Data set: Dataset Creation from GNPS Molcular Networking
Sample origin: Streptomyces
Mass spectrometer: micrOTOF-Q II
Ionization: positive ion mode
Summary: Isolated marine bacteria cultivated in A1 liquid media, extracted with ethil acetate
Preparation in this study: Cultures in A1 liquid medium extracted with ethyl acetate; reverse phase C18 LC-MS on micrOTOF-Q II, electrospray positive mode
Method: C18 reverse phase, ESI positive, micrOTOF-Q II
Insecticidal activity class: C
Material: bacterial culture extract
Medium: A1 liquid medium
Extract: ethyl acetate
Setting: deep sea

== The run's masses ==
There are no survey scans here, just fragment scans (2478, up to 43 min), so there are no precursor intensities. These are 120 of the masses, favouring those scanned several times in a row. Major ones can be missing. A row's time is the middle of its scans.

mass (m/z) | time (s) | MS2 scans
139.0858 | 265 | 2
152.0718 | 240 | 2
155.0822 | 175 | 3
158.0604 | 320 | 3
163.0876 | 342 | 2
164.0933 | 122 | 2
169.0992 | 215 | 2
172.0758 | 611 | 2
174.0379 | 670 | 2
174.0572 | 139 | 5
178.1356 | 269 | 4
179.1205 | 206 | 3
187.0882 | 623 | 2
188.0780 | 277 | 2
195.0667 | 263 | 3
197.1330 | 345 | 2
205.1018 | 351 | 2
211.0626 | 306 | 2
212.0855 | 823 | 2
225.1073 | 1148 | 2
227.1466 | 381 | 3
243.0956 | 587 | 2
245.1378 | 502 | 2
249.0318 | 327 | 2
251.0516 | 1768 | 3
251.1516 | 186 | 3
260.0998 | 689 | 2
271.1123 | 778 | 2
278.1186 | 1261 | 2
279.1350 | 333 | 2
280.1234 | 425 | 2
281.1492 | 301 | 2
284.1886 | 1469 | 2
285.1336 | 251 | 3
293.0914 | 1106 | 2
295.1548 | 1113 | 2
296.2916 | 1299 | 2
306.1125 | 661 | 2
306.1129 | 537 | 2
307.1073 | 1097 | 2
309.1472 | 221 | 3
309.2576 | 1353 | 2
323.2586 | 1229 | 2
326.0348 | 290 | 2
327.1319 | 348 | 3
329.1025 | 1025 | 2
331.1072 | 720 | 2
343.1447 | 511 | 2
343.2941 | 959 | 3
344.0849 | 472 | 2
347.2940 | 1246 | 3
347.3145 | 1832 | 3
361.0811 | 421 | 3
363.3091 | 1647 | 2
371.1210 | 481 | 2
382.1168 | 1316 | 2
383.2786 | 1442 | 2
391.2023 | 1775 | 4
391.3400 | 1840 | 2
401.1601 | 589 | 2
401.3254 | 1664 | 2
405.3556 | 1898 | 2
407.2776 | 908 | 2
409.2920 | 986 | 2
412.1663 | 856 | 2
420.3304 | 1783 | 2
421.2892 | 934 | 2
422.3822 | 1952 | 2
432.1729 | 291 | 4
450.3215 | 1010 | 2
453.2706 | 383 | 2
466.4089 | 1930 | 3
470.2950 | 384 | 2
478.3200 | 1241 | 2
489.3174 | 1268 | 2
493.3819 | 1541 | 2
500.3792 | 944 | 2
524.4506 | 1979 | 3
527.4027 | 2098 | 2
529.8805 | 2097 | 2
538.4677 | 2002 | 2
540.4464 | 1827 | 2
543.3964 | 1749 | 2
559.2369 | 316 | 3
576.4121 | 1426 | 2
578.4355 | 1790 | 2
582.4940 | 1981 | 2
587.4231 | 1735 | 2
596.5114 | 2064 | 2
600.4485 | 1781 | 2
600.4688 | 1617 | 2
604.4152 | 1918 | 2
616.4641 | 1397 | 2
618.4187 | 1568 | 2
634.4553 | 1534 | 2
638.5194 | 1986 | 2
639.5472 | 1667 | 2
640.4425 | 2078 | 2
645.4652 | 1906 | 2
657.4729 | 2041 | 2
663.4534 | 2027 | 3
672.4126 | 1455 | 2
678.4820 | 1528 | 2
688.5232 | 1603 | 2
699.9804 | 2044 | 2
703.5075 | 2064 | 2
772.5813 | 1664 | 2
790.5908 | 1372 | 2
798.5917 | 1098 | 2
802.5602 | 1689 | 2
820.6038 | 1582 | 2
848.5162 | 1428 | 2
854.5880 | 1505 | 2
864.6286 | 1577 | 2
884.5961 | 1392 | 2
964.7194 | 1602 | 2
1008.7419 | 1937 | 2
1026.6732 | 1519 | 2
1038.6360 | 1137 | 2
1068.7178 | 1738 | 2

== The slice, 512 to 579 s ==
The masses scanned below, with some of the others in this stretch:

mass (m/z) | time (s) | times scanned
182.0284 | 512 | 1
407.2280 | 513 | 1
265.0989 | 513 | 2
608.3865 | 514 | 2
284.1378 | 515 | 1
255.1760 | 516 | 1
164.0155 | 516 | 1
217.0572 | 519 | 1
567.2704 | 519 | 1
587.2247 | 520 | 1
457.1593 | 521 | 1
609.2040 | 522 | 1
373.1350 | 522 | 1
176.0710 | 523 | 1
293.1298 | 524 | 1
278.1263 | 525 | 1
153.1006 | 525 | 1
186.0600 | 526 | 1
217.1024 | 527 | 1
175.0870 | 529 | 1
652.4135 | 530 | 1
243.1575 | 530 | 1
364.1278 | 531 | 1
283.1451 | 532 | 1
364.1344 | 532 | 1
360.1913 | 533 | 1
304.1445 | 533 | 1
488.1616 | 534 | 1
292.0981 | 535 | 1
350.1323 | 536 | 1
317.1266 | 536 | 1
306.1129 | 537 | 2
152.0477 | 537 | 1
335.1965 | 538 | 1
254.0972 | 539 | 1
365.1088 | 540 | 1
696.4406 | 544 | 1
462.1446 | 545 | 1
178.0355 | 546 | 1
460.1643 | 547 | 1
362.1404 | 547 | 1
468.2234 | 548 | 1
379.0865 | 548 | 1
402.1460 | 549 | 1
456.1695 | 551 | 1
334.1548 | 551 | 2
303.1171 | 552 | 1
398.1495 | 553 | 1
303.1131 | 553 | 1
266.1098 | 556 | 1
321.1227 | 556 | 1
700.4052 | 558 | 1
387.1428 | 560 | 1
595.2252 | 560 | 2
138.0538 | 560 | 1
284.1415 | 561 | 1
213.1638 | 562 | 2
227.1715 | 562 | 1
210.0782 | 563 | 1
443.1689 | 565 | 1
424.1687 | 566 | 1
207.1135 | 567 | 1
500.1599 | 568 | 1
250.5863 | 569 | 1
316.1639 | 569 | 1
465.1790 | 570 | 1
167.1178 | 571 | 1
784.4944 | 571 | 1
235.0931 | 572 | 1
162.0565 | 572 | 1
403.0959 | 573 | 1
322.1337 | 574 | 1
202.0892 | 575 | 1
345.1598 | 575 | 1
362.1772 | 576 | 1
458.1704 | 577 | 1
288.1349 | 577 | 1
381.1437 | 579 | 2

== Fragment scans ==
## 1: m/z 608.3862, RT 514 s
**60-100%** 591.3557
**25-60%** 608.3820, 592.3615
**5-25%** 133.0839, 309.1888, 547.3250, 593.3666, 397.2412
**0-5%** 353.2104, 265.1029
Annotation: Likely HO-PEG13-OH, OCCOCCOCCOCCOCCOCCOCCOCCOCCOCCOCCOCCOCCO (C26H54O14, [M+NH4]+). Estimated probability 0.73.
Possible structures for C26H54O14 [M+NH4]+ (probability):
- HO-PEG13-OH, OCCOCCOCCOCCOCCOCCOCCOCCOCCOCCOCCOCCOCCO 0.73
- not listed 0.27
Fragment ions:
- 608.3820: precursor
- 591.3557: C26H55O14+
- 309.1888: C14H29O7+

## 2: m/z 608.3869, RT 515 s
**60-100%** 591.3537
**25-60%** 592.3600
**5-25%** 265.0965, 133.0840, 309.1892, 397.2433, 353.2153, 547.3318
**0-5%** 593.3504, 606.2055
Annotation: Likely HO-PEG13-OH, OCCOCCOCCOCCOCCOCCOCCOCCOCCOCCOCCOCCOCCO (C26H54O14, [M+NH4]+). Estimated probability 0.72.
Possible structures for C26H54O14 [M+NH4]+ (probability):
- HO-PEG13-OH, OCCOCCOCCOCCOCCOCCOCCOCCOCCOCCOCCOCCOCCO 0.72
- not listed 0.28
Fragment ions:
- 591.3537: C26H55O14+
- 547.3318: C24H51O13+
- 309.1892: C14H29O7+

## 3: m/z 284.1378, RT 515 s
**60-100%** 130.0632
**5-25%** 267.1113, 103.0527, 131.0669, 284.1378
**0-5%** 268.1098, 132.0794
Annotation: Best ion formula, uncertain: C16H18N3O2+. A better scan would help confirm this. Much of the strong signal is not assigned to this ion.

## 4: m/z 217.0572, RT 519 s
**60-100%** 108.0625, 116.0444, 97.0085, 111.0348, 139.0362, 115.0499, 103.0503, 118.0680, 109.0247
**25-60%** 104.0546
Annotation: No confident formula. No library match.

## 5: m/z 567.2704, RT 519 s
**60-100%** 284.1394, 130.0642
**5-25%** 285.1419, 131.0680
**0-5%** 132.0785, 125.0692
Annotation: Composition C32H35N6O4+; not identified further. Estimated probability 1.00. Class: Carboxylic acids and derivatives.
Fragment ions:
- 130.0642: C9H8N+

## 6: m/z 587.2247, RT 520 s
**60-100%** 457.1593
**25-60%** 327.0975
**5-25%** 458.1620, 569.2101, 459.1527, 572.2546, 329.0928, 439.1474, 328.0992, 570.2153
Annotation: Losses from the precursor: H2O to 569.2101. No confident formula. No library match.

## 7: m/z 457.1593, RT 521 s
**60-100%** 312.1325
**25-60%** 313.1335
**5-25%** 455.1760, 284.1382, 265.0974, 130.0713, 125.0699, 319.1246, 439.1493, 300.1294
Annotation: Candidate ion formulas, none certain: C23H25N2O8+ 0.46. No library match.

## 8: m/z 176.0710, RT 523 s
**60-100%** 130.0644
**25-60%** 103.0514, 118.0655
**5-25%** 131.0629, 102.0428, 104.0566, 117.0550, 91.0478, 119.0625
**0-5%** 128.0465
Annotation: Ion C10H10NO2+, likely [M+H]+ of C10H9NO2; structure open. A better scan would help confirm this. Estimated probability 0.85.
Fragment ions:
- 130.0644: C9H8N+
- 118.0655: C8H8N+

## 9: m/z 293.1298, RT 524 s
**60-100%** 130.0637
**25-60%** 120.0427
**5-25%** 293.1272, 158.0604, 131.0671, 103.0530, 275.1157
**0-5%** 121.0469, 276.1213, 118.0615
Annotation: Ion C18H17N2O2+, likely [M+H]+ of C18H16N2O2; structure open. Estimated probability 0.98.
Fragment ions:
- 293.1272: precursor
- 275.1157: C18H15N2O+
- 158.0604: C10H8NO+
- 130.0637: C9H8N+
- 120.0427: C7H6NO+
- 103.0530: C8H7+

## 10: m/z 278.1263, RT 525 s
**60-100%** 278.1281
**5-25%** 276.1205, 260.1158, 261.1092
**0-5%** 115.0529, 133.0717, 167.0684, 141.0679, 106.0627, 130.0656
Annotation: Losses from the precursor: H2O to 260.1158. By mass alone: 130.0656 C9H8N+. Often a marker: 130.0656 (indole methylene); isomers are possible. No confident formula. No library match.

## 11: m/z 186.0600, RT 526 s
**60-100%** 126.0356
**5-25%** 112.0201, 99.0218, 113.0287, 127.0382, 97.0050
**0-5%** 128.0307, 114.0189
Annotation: Ion C8H12NO2S+, likely [M+H]+ of C8H11NO2S; structure open. Estimated probability 0.85.
Possible structures for C8H11NO2S [M+H]+ (probability):
- CC(=O)OCCc1scnc1C 0.49
- not listed 0.51
Fragment ions:
- 126.0356: C6H8NS+
- 112.0201: C5H6NS+

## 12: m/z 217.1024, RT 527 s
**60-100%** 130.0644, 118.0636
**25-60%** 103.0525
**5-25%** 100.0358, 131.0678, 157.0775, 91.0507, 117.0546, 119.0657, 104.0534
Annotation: No confident formula. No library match.

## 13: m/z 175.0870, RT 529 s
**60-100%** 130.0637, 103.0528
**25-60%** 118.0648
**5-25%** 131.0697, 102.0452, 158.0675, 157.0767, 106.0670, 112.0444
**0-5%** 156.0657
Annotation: Ion C10H11N2O+, likely [M+H]+ of C10H10N2O; structure open. Estimated probability 0.87.
Possible structures for C10H10N2O [M+H]+ (probability):
- indole-3-acetamide, NC(=O)Cc1c[nH]c2ccccc12 0.08
- (NE)-N-[2-(1H-indol-3-yl)ethylidene]hydroxylamine, ON=CCc1c[nH]c2ccccc12 0.05
- not listed 0.87
Fragment ions:
- 130.0637: C9H8N+
- 118.0648: C8H8N+
- 103.0528: C8H7+
- 102.0452: C8H6+•

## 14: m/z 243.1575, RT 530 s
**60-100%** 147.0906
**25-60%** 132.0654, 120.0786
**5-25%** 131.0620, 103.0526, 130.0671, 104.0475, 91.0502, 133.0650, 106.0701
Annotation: By mass alone: 147.0906 C9H11N2+. No confident formula. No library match.

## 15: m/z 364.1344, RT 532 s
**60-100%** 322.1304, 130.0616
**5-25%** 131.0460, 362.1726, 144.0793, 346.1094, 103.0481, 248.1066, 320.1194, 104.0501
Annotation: By mass alone: 104.0501 C7H6N+. No confident formula. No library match.

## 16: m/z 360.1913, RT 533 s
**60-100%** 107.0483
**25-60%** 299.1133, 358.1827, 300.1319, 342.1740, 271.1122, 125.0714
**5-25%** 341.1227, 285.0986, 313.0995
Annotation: Best ion formula, uncertain: C19H26N3O4+.

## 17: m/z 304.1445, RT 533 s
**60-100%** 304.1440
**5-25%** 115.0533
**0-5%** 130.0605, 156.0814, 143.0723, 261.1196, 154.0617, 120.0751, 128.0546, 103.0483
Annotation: Ion C19H18N3O+, likely [M+H]+ of C19H17N3O; structure open.

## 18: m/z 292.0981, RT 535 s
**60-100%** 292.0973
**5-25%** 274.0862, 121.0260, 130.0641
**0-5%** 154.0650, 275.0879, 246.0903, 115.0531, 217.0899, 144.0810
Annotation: Ion C18H14NO3+, likely [M+H]+ of C18H13NO3; structure open. Estimated probability 0.91.
Fragment ions:
- 292.0973: precursor
- 274.0862: C18H12NO2+
- 246.0903: C17H12NO+
- 154.0650: C11H8N+
- 144.0810: C10H10N+
- 130.0641: C9H8N+
- 115.0531: C9H7+

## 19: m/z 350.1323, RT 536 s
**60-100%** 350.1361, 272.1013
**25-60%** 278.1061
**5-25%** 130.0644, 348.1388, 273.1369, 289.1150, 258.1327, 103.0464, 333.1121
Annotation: By mass alone: 130.0644 C9H8N+. Often a marker: 130.0644 (indole methylene); isomers are possible. No confident formula. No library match.

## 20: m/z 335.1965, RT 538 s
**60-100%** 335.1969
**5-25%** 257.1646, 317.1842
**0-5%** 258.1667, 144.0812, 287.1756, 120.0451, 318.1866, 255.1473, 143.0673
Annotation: Best ion formula, uncertain: C18H27N2O4+. Estimated probability 0.57.
Possible structures for C18H26N2O4 [M+H]+ (probability):
- Cc1cc2c3c(c1C)C(C)(C)CCN3C(=O)C(O)N2CC(O)CO 0.10
- not listed 0.90
Fragment ions:
- 335.1969: precursor
- 317.1842: C18H25N2O3+
- 287.1756: C17H23N2O2+
- 257.1646: C16H21N2O+
- 255.1473: C16H19N2O+
- 144.0812: C10H10N+

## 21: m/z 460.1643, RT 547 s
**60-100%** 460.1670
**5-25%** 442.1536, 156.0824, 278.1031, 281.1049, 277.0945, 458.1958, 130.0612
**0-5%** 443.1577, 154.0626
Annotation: Losses from the precursor: H2O to 442.1536. No confident formula. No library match.

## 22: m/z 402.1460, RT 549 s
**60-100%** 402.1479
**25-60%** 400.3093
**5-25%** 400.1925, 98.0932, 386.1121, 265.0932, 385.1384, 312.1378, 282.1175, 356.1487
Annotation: No confident formula. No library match.

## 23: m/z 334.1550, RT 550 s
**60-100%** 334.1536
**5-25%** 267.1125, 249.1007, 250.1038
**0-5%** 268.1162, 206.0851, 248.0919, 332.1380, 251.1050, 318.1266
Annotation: Best ion formula, uncertain: C20H20N3O2+. Estimated probability 0.57.
Fragment ions:
- 334.1536: precursor
- 267.1125: C16H15N2O2+
- 249.1007: C16H13N2O+
- 248.0919: C16H12N2O+•

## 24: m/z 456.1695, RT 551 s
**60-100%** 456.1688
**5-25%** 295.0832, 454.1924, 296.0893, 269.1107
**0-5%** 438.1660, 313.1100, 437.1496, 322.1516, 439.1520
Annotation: No confident formula. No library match.

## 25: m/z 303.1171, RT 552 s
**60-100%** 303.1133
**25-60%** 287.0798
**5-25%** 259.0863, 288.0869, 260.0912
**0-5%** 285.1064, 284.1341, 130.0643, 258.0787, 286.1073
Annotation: Losses from the precursor: H2O to 285.1064. By mass alone: 130.0643 C9H8N+. Often a marker: 130.0643 (indole methylene); isomers are possible. No confident formula. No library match.

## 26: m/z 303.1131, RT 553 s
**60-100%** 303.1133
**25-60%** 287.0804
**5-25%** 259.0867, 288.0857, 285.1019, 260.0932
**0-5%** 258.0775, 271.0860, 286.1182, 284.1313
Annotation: Best ion formula, uncertain: C19H15N2O2+. This ion alone may not settle the call. Estimated probability 0.77.
Fragment ions:
- 303.1133: precursor
- 287.0804: C18H11N2O2+
- 285.1019: C19H13N2O+
- 271.0860: C18H11N2O+
- 260.0932: C17H12N2O+•
- 259.0867: C17H11N2O+
- 258.0775: C17H10N2O+•

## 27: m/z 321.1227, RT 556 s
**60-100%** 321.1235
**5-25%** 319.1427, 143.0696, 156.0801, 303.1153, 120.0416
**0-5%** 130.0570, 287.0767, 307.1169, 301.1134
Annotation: Ion C19H17N2O3+, likely [M+H]+ of C19H16N2O3; structure open.

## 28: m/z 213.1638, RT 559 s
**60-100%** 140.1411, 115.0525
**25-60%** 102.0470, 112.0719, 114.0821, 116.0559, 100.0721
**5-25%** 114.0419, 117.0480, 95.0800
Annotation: Best ion formula, uncertain: C16H21+. Much of the strong signal is not assigned to this ion.

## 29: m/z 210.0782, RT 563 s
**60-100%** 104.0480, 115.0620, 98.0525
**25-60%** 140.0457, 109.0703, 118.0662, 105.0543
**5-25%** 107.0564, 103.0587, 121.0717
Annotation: No confident formula. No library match.

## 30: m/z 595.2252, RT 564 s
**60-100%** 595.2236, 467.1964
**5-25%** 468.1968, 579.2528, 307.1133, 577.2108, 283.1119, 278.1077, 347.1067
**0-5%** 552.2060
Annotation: Candidate ion formulas, none certain: C35H35N2O5S+ 0.39; C27H39N4O7S2+ 0.36; C29H36N2NaO10+ 0.12. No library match.

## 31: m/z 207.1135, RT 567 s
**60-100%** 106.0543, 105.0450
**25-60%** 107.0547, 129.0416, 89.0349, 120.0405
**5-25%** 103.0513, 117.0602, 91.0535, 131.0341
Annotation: By mass alone: 91.0535 C7H7+. Often a marker: 91.0535 (benzyl or tropylium); isomers are possible. No confident formula. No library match.

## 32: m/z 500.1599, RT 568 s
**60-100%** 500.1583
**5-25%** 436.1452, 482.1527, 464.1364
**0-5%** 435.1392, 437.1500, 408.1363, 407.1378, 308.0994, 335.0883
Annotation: Losses from the precursor: 2 H2O to 464.1364. No confident formula. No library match.

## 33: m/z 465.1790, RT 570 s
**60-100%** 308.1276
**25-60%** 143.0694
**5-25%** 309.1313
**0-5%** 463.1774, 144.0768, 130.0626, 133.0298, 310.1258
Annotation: Candidate ion formulas, none certain: C21H29N4O6S+ 0.20. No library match.

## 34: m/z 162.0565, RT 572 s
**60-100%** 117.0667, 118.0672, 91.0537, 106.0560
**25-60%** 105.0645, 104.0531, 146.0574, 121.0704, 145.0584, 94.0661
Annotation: Losses from the precursor: CO2 to 118.0672. No confident formula. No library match.

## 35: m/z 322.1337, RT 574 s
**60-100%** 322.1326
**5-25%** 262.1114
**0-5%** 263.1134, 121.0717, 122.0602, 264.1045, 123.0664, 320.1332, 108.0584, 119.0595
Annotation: Losses from the precursor: C2H4O2 to 262.1114. By mass alone: 122.0602 C7H8NO+. No confident formula. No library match.

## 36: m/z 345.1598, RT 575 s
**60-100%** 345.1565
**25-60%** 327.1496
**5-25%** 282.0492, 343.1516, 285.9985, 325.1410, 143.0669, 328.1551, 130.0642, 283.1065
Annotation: Best ion formula, uncertain: C22H21N2O2+.

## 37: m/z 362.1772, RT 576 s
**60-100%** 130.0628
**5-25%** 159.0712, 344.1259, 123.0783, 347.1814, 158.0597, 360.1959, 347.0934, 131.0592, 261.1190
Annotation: By mass alone: 131.0592 C8H7N2+. No confident formula. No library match.

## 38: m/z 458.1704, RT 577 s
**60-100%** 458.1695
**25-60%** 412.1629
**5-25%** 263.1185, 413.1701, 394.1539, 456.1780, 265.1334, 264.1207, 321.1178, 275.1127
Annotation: Best ion formula, uncertain: C26H24N3O5+. Estimated probability 0.68.
Fragment ions:
- 458.1695: precursor
- 413.1701: C25H23N3O3+•
- 412.1629: C25H22N3O3+
- 394.1539: C25H20N3O2+
- 275.1127: C15H17NO4+•
- 265.1334: C17H17N2O+
- 264.1207: C14H18NO4+
- 263.1185: C17H15N2O+

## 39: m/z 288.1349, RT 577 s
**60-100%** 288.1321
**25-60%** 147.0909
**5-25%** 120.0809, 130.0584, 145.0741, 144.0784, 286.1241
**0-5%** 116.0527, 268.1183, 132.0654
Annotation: By mass alone: 147.0909 C9H11N2+, 132.0654 C5H10NO3+, 120.0809 C8H10N+. Often a marker: 120.0809 (phenylalanine immonium); isomers are possible. No confident formula. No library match.

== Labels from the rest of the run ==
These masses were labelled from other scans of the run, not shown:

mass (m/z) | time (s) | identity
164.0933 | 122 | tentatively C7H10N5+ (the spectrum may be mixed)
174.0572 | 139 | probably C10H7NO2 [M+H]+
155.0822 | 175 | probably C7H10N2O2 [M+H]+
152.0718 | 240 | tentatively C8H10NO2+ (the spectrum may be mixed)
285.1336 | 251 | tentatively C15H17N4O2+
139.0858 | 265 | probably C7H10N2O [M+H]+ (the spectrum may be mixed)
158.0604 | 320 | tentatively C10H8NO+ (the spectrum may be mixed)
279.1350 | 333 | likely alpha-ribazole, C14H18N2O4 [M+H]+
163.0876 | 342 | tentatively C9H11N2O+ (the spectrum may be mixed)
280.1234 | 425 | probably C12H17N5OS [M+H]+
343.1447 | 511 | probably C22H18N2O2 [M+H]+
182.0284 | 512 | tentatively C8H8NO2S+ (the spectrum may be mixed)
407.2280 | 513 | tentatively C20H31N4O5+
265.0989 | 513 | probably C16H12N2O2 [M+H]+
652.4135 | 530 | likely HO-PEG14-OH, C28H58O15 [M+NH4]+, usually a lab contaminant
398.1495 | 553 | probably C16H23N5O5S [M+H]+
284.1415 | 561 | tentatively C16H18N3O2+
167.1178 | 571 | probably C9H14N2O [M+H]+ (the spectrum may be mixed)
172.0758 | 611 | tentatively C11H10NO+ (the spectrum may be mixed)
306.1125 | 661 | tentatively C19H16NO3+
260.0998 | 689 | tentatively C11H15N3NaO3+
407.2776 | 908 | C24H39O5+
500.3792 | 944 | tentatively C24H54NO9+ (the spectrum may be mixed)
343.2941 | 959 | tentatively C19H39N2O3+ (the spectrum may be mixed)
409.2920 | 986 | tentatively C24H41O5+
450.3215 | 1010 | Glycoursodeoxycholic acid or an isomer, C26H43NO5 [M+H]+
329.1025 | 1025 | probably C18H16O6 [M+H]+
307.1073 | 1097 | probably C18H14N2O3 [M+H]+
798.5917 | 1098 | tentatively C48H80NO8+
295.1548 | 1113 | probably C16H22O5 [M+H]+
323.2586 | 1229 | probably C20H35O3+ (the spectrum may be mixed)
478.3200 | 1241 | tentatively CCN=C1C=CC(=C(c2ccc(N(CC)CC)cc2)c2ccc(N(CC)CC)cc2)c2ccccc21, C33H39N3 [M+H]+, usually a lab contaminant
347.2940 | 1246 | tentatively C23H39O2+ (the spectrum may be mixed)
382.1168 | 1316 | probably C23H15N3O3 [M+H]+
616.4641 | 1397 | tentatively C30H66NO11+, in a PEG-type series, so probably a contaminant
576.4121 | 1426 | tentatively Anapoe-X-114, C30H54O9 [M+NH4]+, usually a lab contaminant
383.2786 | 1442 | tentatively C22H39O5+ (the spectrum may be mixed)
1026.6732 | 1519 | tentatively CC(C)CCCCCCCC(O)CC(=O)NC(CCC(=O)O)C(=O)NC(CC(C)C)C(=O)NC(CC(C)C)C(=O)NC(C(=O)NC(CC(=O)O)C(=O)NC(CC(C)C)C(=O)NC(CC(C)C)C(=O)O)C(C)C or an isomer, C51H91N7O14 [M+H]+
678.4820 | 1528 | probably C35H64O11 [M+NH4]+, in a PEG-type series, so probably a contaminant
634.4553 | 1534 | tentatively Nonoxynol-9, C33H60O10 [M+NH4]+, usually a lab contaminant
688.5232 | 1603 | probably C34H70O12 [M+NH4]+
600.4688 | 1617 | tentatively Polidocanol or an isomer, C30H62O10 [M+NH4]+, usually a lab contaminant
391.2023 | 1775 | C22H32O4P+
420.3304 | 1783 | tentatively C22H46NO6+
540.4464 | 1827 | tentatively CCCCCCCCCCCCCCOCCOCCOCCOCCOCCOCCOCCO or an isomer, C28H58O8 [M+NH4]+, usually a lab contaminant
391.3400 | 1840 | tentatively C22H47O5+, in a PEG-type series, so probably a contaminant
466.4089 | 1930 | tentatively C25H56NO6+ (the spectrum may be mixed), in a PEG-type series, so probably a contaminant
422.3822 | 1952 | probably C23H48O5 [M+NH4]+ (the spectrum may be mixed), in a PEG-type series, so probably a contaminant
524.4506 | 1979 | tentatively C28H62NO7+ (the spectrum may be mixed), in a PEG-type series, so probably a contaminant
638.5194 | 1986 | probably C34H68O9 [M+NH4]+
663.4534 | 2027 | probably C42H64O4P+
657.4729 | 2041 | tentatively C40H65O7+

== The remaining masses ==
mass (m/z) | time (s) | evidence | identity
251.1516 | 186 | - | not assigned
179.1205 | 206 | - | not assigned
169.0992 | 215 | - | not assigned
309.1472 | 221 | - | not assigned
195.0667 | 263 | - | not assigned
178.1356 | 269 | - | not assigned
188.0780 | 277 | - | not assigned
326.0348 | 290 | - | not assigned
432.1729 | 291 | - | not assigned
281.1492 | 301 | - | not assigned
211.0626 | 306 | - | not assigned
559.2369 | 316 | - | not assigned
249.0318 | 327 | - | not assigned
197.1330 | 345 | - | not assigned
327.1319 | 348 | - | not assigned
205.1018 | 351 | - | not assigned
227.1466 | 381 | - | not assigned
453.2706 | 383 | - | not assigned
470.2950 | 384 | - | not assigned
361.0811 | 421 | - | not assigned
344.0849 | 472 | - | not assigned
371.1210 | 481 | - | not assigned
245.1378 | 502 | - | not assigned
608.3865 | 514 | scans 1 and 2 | likely HO-PEG13-OH, C26H54O14 [M+NH4]+, usually a lab contaminant
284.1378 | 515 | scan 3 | tentatively C16H18N3O2+ (the spectrum may be mixed)
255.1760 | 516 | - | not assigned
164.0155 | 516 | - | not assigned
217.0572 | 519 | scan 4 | not assigned
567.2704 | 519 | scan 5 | C32H35N6O4+
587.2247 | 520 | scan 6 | not assigned
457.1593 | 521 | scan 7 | not assigned
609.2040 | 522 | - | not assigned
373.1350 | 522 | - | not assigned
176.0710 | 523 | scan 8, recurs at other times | probably C10H9NO2 [M+H]+ (perhaps background, or a peak's tail)
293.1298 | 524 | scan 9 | probably C18H16N2O2 [M+H]+
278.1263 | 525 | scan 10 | not assigned
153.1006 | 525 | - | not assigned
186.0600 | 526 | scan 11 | probably C8H11NO2S [M+H]+
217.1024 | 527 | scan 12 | not assigned
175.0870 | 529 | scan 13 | probably C10H10N2O [M+H]+
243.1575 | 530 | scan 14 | not assigned
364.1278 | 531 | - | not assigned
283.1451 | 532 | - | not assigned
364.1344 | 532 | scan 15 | not assigned
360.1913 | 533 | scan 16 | tentatively C19H26N3O4+
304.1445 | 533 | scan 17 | probably C19H17N3O [M+H]+
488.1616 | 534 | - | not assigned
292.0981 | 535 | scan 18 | probably C18H13NO3 [M+H]+
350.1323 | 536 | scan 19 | not assigned
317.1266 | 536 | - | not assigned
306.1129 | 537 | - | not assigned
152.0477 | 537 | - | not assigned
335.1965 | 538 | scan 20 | tentatively C18H27N2O4+
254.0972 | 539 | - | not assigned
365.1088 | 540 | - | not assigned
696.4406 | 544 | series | probably an ethoxylated polymer, in a series with steps of C2H4O
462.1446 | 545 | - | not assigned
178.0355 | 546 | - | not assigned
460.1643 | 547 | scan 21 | not assigned
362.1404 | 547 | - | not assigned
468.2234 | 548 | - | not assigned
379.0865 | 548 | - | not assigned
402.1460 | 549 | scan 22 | not assigned
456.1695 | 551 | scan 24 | not assigned
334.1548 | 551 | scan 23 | tentatively C20H20N3O2+
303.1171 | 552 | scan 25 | not assigned
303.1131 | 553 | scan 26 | tentatively C19H15N2O2+
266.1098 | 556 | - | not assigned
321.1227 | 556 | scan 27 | probably C19H16N2O3 [M+H]+
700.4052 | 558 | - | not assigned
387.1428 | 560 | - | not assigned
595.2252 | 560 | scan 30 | not assigned
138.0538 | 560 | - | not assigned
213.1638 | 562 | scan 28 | tentatively C16H21+ (the spectrum may be mixed)
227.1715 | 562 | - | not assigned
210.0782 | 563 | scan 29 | not assigned
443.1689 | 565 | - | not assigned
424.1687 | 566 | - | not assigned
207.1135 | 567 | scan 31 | not assigned
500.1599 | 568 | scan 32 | not assigned
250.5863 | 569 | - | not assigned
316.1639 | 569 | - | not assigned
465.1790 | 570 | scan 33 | not assigned
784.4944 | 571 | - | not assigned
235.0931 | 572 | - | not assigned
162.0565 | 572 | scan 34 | not assigned
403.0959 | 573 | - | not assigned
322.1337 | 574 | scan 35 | not assigned
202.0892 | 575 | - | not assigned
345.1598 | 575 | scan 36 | tentatively C22H21N2O2+
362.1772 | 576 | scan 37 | not assigned
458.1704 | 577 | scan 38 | tentatively C26H24N3O5+
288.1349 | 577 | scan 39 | not assigned
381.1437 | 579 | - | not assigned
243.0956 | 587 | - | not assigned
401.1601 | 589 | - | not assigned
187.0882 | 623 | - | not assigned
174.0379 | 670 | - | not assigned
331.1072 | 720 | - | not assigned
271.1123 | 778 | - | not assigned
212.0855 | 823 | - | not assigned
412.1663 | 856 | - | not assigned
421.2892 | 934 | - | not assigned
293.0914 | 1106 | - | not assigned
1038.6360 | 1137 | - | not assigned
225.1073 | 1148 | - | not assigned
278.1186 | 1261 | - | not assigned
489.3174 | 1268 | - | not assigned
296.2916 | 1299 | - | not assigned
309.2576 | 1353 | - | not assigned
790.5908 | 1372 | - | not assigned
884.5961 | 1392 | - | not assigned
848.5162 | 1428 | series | probably an ethoxylated polymer, in a series with steps of C2H4O
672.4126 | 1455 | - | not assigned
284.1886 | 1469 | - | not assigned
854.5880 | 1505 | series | probably an ethoxylated polymer, in a series with steps of C2H4O
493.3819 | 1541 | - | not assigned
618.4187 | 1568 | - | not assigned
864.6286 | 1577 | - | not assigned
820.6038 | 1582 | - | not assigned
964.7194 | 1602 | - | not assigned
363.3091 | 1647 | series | probably an ethoxylated polymer, in a series with steps of C2H4O
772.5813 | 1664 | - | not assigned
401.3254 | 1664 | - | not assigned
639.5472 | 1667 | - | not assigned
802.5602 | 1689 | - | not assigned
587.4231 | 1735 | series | probably an ethoxylated polymer, in a series with steps of C2H4O
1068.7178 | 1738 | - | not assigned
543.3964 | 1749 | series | probably an ethoxylated polymer, in a series with steps of C2H4O
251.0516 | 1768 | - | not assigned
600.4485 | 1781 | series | probably an ethoxylated polymer, in a series with steps of C2H4O
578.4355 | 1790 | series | probably an ethoxylated polymer, in a series with steps of C2H4O
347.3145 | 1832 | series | probably an ethoxylated polymer, in a series with steps of C2H4O
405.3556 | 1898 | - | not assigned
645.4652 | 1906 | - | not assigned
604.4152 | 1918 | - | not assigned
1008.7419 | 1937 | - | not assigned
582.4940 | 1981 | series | probably an ethoxylated polymer, in a series with steps of C2H4O
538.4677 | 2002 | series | probably an ethoxylated polymer, in a series with steps of C2H4O
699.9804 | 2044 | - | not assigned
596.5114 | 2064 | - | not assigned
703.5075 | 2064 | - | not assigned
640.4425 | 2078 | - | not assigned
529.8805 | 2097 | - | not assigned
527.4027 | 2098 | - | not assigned